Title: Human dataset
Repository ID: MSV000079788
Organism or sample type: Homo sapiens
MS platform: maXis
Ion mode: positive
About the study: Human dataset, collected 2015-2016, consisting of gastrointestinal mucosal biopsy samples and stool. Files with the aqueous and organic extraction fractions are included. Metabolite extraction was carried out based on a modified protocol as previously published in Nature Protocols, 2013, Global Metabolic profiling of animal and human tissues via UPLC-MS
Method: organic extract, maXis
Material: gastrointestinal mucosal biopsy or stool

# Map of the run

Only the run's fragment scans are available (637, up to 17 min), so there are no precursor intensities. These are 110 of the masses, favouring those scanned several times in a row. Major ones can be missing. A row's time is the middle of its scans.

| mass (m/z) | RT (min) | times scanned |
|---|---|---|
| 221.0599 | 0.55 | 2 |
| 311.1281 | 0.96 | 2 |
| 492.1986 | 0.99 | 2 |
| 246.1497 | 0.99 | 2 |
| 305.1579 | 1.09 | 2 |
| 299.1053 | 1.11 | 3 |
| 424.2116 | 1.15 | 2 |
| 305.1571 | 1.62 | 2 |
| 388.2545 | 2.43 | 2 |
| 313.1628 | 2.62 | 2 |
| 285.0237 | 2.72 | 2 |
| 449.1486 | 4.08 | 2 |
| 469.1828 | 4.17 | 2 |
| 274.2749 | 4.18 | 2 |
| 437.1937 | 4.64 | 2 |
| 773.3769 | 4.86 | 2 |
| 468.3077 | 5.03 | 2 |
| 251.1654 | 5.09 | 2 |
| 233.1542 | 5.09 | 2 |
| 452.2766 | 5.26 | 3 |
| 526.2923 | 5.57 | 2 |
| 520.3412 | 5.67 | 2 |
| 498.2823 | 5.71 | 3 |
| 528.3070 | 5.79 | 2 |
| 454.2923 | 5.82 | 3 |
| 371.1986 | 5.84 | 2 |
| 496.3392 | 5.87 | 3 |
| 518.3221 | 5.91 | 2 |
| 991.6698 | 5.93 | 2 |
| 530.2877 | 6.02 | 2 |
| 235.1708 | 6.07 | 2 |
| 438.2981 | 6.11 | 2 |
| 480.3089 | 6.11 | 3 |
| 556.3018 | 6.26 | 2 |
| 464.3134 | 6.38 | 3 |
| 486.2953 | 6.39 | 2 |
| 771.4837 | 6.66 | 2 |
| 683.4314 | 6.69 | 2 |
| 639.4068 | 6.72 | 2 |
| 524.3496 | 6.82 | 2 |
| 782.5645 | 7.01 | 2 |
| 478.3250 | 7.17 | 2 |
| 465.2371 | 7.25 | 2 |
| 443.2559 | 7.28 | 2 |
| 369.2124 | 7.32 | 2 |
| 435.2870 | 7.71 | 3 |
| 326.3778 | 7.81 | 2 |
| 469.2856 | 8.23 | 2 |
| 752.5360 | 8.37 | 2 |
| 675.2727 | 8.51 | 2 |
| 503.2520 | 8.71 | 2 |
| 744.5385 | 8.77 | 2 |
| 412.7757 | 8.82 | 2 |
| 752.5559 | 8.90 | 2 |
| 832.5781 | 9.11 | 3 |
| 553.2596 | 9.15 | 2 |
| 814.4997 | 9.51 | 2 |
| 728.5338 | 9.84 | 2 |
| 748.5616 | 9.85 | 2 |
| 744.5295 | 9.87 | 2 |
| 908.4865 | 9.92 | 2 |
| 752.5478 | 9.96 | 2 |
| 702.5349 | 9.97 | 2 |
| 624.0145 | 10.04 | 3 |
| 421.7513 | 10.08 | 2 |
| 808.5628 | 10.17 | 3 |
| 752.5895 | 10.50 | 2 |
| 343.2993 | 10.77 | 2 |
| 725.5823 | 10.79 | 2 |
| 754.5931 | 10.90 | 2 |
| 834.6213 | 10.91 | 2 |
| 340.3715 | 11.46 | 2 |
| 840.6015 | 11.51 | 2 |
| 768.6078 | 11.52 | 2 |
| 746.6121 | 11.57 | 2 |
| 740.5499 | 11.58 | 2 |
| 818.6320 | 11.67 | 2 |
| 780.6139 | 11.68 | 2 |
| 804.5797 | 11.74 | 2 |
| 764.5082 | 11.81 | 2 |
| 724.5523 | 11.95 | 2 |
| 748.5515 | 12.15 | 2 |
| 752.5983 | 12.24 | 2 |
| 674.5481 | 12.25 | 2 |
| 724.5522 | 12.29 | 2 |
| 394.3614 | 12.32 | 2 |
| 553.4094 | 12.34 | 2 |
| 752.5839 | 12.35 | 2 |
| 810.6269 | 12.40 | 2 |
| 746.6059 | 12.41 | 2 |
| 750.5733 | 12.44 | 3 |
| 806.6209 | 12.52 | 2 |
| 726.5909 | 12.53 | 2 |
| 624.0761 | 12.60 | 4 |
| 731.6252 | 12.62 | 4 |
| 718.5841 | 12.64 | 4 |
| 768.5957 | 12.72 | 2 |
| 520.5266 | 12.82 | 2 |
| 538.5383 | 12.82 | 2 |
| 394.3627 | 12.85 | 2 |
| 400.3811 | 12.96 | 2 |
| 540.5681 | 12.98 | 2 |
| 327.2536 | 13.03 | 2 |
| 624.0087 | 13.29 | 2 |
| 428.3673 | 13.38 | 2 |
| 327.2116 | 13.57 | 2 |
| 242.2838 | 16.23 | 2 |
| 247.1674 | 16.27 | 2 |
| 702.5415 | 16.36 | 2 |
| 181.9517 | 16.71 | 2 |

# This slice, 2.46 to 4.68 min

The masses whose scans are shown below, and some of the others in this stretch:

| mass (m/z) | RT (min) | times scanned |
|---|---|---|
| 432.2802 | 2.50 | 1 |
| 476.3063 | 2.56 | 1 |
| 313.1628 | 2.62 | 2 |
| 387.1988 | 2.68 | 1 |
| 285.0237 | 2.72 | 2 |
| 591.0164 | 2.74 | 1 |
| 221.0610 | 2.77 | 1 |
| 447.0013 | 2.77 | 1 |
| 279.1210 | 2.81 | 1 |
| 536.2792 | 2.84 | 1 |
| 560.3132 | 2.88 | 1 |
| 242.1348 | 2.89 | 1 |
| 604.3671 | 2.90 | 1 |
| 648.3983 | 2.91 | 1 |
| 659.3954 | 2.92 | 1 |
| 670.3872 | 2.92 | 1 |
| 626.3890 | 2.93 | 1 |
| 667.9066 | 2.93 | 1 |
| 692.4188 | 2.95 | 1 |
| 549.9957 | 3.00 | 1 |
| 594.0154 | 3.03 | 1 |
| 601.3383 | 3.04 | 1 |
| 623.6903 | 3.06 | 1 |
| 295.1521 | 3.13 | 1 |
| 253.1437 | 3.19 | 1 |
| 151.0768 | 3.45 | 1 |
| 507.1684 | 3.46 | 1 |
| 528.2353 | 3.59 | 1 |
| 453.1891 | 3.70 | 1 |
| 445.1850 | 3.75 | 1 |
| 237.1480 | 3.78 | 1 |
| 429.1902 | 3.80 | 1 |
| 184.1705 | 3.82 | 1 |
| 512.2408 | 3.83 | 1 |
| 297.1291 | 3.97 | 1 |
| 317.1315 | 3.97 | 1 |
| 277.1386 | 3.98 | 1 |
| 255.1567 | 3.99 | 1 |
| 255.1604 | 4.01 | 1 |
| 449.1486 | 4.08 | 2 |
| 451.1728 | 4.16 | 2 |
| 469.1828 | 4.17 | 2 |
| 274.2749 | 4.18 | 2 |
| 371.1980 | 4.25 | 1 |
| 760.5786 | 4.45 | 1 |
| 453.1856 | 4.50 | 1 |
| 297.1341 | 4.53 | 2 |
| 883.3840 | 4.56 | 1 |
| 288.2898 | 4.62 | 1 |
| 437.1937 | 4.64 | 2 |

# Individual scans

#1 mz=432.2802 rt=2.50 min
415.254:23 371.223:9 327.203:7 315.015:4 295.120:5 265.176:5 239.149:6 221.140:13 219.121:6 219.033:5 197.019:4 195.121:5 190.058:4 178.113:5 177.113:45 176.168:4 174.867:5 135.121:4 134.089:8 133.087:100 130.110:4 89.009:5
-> Ion formula C18H42NO10+; adduct and structure open. (p = 0.95). Class: Organooxygen compounds. This scan alone may not settle the call.
Peak assignments: 415.254 C18H39O10+ | 239.149 C10H23O6+ | 219.121 C10H19O5+ | 195.121 C8H19O5+ | 133.087 C6H13O3+

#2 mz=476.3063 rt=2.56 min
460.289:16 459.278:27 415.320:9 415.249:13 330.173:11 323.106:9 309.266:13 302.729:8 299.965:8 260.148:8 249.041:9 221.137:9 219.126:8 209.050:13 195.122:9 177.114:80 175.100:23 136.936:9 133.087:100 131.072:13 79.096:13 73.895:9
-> Best ion formula, uncertain: C20H46NO11+. (p = 0.74).
Peak assignments: 459.278 C20H43O11+ | 415.249 C18H39O10+ | 330.173 C12H28NO9+ | 260.148 C12H22NO5+ | 221.137 C10H21O5+ | 195.122 C8H19O5+

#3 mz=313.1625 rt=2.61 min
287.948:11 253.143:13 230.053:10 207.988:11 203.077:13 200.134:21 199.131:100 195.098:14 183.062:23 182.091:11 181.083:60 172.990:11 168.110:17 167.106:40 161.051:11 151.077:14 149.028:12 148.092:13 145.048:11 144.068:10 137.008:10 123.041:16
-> Losses from the precursor: C2H4O2 to 253.143, C6H10O4 to 167.106. No confident formula. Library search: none.

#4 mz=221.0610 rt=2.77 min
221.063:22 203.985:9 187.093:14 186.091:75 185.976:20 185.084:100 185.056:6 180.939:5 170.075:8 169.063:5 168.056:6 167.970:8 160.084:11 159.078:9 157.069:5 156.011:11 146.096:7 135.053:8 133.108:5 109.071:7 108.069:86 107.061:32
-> Losses from the precursor: HCl to 185.084. By mass alone: 146.096 C10H12N+. No confident formula. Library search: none.

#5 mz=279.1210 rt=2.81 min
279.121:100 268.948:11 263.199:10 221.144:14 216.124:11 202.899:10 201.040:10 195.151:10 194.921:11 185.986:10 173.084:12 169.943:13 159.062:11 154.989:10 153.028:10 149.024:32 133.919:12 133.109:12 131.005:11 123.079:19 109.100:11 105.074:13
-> No confident formula. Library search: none.

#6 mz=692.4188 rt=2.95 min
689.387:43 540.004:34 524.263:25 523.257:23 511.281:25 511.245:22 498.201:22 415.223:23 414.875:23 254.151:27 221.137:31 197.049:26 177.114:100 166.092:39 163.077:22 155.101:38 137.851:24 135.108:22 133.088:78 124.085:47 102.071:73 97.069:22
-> Best ion formula, uncertain: C42H54N5O4+. This scan alone may not settle the call. (p = 0.74).
Peak assignments: 524.263 C31H34N5O3+ | 523.257 C33H35N2O4+ | 511.281 C34H39O4+ | 415.223 C28H31O3+

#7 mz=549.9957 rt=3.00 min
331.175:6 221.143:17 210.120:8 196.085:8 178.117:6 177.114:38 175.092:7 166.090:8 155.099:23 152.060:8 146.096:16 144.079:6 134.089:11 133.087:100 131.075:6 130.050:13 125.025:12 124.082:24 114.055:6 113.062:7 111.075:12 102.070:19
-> By mass alone: 146.096 C10H12N+, 130.050 C5H8NO3+, 114.055 C5H8NO2+. No confident formula. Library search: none.

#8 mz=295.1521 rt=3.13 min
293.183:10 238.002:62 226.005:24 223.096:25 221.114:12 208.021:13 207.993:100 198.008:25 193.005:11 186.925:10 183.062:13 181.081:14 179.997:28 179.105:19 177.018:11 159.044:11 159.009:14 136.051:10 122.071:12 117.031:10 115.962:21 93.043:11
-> Best ion formula, uncertain: C16H23O5+. This scan alone may not settle the call. Much of the strong signal is not assigned to this ion.

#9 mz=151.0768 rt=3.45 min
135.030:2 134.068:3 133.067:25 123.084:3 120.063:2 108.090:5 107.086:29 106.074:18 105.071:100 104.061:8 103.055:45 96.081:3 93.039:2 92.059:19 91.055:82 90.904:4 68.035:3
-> Losses from the precursor: H2O to 133.067, CO2 to 107.086, CH2O2 to 105.071, C2H4O2 to 91.055. By mass alone: 107.086 C8H11+. No confident formula. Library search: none.

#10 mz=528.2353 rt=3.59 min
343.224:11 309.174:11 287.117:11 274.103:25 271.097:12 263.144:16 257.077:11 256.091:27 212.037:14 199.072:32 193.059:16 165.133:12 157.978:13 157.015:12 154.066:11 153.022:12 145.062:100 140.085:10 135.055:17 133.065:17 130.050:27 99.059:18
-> Likely formula C24H37N3O8S ([M+H]+, ion C24H38N3O8S+). (p = 0.86). Class: Carboxylic acids and derivatives. This scan alone may not settle the call.
Ranked candidates for C24H37N3O8S [M+H]+: CC(C)(C)c1cc(S(=O)CC(NC(=O)CCC(N)C(=O)O)C(=O)NCC(=O)O)cc(C(C)(C)C)c1O (in silico) 17% | none of these 83%
Peak assignments: 274.103 C10H16N3O6+ | 257.077 C10H13N2O6+ | 212.037 C9H10NO3S+ | 199.072 C8H11N2O4+ | 193.059 C9H9N2O3+ | 157.015 C3H9O5S+ | 154.066 C11H8N+ | 153.022 C4H9O4S+ | 135.055 C7H7N2O+ | 133.065 C9H9O+ | 130.050 C5H8NO3+

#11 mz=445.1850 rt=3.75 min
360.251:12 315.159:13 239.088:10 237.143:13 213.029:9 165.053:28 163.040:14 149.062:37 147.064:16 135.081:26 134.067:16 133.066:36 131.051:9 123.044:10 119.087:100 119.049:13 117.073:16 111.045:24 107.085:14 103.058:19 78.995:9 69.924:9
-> Best ion formula, uncertain: C24H29O8+. Much of the strong signal is not assigned to this ion.

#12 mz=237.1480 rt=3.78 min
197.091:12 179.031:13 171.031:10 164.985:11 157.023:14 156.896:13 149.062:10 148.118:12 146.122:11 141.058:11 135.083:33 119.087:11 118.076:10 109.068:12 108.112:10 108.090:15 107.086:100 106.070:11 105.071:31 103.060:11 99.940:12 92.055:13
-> Best ion formula, uncertain: C14H21O3+. Much of the strong signal is not assigned to this ion.

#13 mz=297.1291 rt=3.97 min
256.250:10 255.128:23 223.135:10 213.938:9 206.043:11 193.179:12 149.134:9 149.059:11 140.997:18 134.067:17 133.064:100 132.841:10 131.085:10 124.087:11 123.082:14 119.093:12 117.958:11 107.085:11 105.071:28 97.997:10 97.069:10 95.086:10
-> By mass alone: 131.085 C10H11+, 107.085 C8H11+, 95.086 C7H11+. No confident formula. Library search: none.

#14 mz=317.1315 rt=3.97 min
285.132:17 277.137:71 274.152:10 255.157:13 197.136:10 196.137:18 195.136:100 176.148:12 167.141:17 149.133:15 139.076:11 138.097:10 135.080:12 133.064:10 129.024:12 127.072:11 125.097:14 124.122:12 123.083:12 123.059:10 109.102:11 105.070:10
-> By mass alone: 149.133 C11H17+, 109.102 C8H13+, 105.070 C8H9+. No confident formula. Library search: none.

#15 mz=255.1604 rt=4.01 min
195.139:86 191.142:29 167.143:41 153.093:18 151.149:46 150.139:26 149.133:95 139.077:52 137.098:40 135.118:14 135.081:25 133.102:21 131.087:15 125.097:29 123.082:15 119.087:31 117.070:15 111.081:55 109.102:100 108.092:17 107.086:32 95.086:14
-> Ion formula C14H23O4+; adduct and structure open. This scan alone may not settle the call.

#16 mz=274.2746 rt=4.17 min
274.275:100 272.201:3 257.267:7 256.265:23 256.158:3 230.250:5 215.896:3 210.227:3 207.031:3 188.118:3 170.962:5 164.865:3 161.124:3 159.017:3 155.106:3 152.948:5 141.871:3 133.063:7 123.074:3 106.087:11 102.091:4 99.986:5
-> Best ion formula, uncertain: C16H36NO2+.

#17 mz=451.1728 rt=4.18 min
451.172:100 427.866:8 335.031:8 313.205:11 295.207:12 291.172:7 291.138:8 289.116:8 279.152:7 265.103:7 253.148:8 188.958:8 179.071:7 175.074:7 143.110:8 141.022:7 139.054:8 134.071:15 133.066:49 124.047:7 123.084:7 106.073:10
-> Best ion formula, uncertain: C24H28NaO7+. This ion alone may not settle the call.

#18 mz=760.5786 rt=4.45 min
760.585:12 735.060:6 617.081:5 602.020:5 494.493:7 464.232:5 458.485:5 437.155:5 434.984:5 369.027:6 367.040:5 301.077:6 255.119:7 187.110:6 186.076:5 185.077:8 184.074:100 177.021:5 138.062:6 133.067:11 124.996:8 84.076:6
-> Probably PC 34:1, C42H82NO8P, as [M+H]+. (p = 0.88).
Peak assignments: 760.585 C42H83NO8P+ precursor | 494.493 C32H64NO2+ | 187.110 C13H15O+

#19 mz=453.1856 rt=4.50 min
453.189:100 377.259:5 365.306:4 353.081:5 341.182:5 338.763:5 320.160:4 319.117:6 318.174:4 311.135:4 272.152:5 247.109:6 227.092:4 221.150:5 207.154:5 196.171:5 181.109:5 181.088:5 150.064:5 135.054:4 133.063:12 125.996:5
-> Best ion formula, uncertain: C24H30NaO7+. This scan alone may not settle the call.

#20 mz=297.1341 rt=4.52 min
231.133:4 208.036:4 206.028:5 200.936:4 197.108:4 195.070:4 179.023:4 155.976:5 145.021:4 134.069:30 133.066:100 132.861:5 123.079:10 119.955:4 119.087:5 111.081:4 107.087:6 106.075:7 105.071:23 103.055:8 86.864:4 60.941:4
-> Best ion formula, uncertain: C15H21O6+. This scan alone may not settle the call.

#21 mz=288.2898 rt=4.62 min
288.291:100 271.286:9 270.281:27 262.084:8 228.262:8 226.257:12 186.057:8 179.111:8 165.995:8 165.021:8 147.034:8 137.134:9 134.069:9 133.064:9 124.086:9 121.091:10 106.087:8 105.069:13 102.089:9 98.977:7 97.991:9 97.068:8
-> Best ion formula, uncertain: C17H38NO2+.

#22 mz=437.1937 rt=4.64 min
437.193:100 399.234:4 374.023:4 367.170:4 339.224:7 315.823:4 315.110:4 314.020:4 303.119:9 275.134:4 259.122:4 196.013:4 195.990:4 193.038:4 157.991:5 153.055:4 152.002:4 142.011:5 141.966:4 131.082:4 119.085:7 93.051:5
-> Best ion formula, uncertain: C24H30NaO6+. This scan alone may not settle the call.

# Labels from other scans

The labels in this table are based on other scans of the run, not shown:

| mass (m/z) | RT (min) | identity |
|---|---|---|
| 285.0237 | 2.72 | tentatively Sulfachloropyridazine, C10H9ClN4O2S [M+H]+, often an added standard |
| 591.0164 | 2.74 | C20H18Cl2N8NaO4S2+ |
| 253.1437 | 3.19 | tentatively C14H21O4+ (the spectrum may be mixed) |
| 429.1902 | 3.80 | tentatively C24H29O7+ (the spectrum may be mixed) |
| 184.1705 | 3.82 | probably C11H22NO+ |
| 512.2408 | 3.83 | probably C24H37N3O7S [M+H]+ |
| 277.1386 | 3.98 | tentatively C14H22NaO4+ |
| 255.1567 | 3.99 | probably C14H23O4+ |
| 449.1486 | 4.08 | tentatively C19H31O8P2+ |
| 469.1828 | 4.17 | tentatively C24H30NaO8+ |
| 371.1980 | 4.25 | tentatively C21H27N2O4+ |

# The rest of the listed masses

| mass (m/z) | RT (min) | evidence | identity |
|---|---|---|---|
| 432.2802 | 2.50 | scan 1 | probably C18H42NO10+ |
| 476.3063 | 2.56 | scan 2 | tentatively C20H46NO11+ |
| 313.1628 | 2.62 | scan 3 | unassigned |
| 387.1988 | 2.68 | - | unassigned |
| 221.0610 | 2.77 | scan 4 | unassigned |
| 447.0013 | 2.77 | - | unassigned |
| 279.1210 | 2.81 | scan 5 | unassigned |
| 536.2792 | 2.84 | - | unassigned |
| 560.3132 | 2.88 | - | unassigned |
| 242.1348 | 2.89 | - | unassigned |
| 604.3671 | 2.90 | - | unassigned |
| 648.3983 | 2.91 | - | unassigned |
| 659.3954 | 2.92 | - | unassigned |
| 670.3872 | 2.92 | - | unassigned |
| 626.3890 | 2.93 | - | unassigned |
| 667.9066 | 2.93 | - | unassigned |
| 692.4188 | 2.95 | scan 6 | tentatively C42H54N5O4+ |
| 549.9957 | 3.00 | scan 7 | unassigned |
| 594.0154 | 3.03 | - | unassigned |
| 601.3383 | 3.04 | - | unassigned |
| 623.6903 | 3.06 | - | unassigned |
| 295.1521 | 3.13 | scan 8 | tentatively C16H23O5+ (the spectrum may be mixed) |
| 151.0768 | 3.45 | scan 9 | unassigned |
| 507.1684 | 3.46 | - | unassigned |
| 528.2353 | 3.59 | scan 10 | probably C24H37N3O8S [M+H]+ |
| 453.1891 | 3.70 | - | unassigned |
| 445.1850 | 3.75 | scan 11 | tentatively C24H29O8+ (the spectrum may be mixed) |
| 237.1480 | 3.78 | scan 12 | tentatively C14H21O3+ (the spectrum may be mixed) |
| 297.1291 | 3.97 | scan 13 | unassigned |
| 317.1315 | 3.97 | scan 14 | unassigned |
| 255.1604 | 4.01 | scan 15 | probably C14H23O4+ |
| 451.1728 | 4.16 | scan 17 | tentatively C24H28NaO7+ |
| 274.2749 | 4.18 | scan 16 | tentatively C16H36NO2+ |
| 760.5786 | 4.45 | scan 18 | likely PC 34:1, C42H82NO8P [M+H]+ |
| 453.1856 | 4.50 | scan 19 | tentatively C24H30NaO7+ |
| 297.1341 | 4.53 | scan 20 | tentatively C15H21O6+ |
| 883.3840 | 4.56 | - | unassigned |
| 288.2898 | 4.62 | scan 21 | tentatively C17H38NO2+ |
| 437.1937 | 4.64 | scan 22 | tentatively C24H30NaO6+ |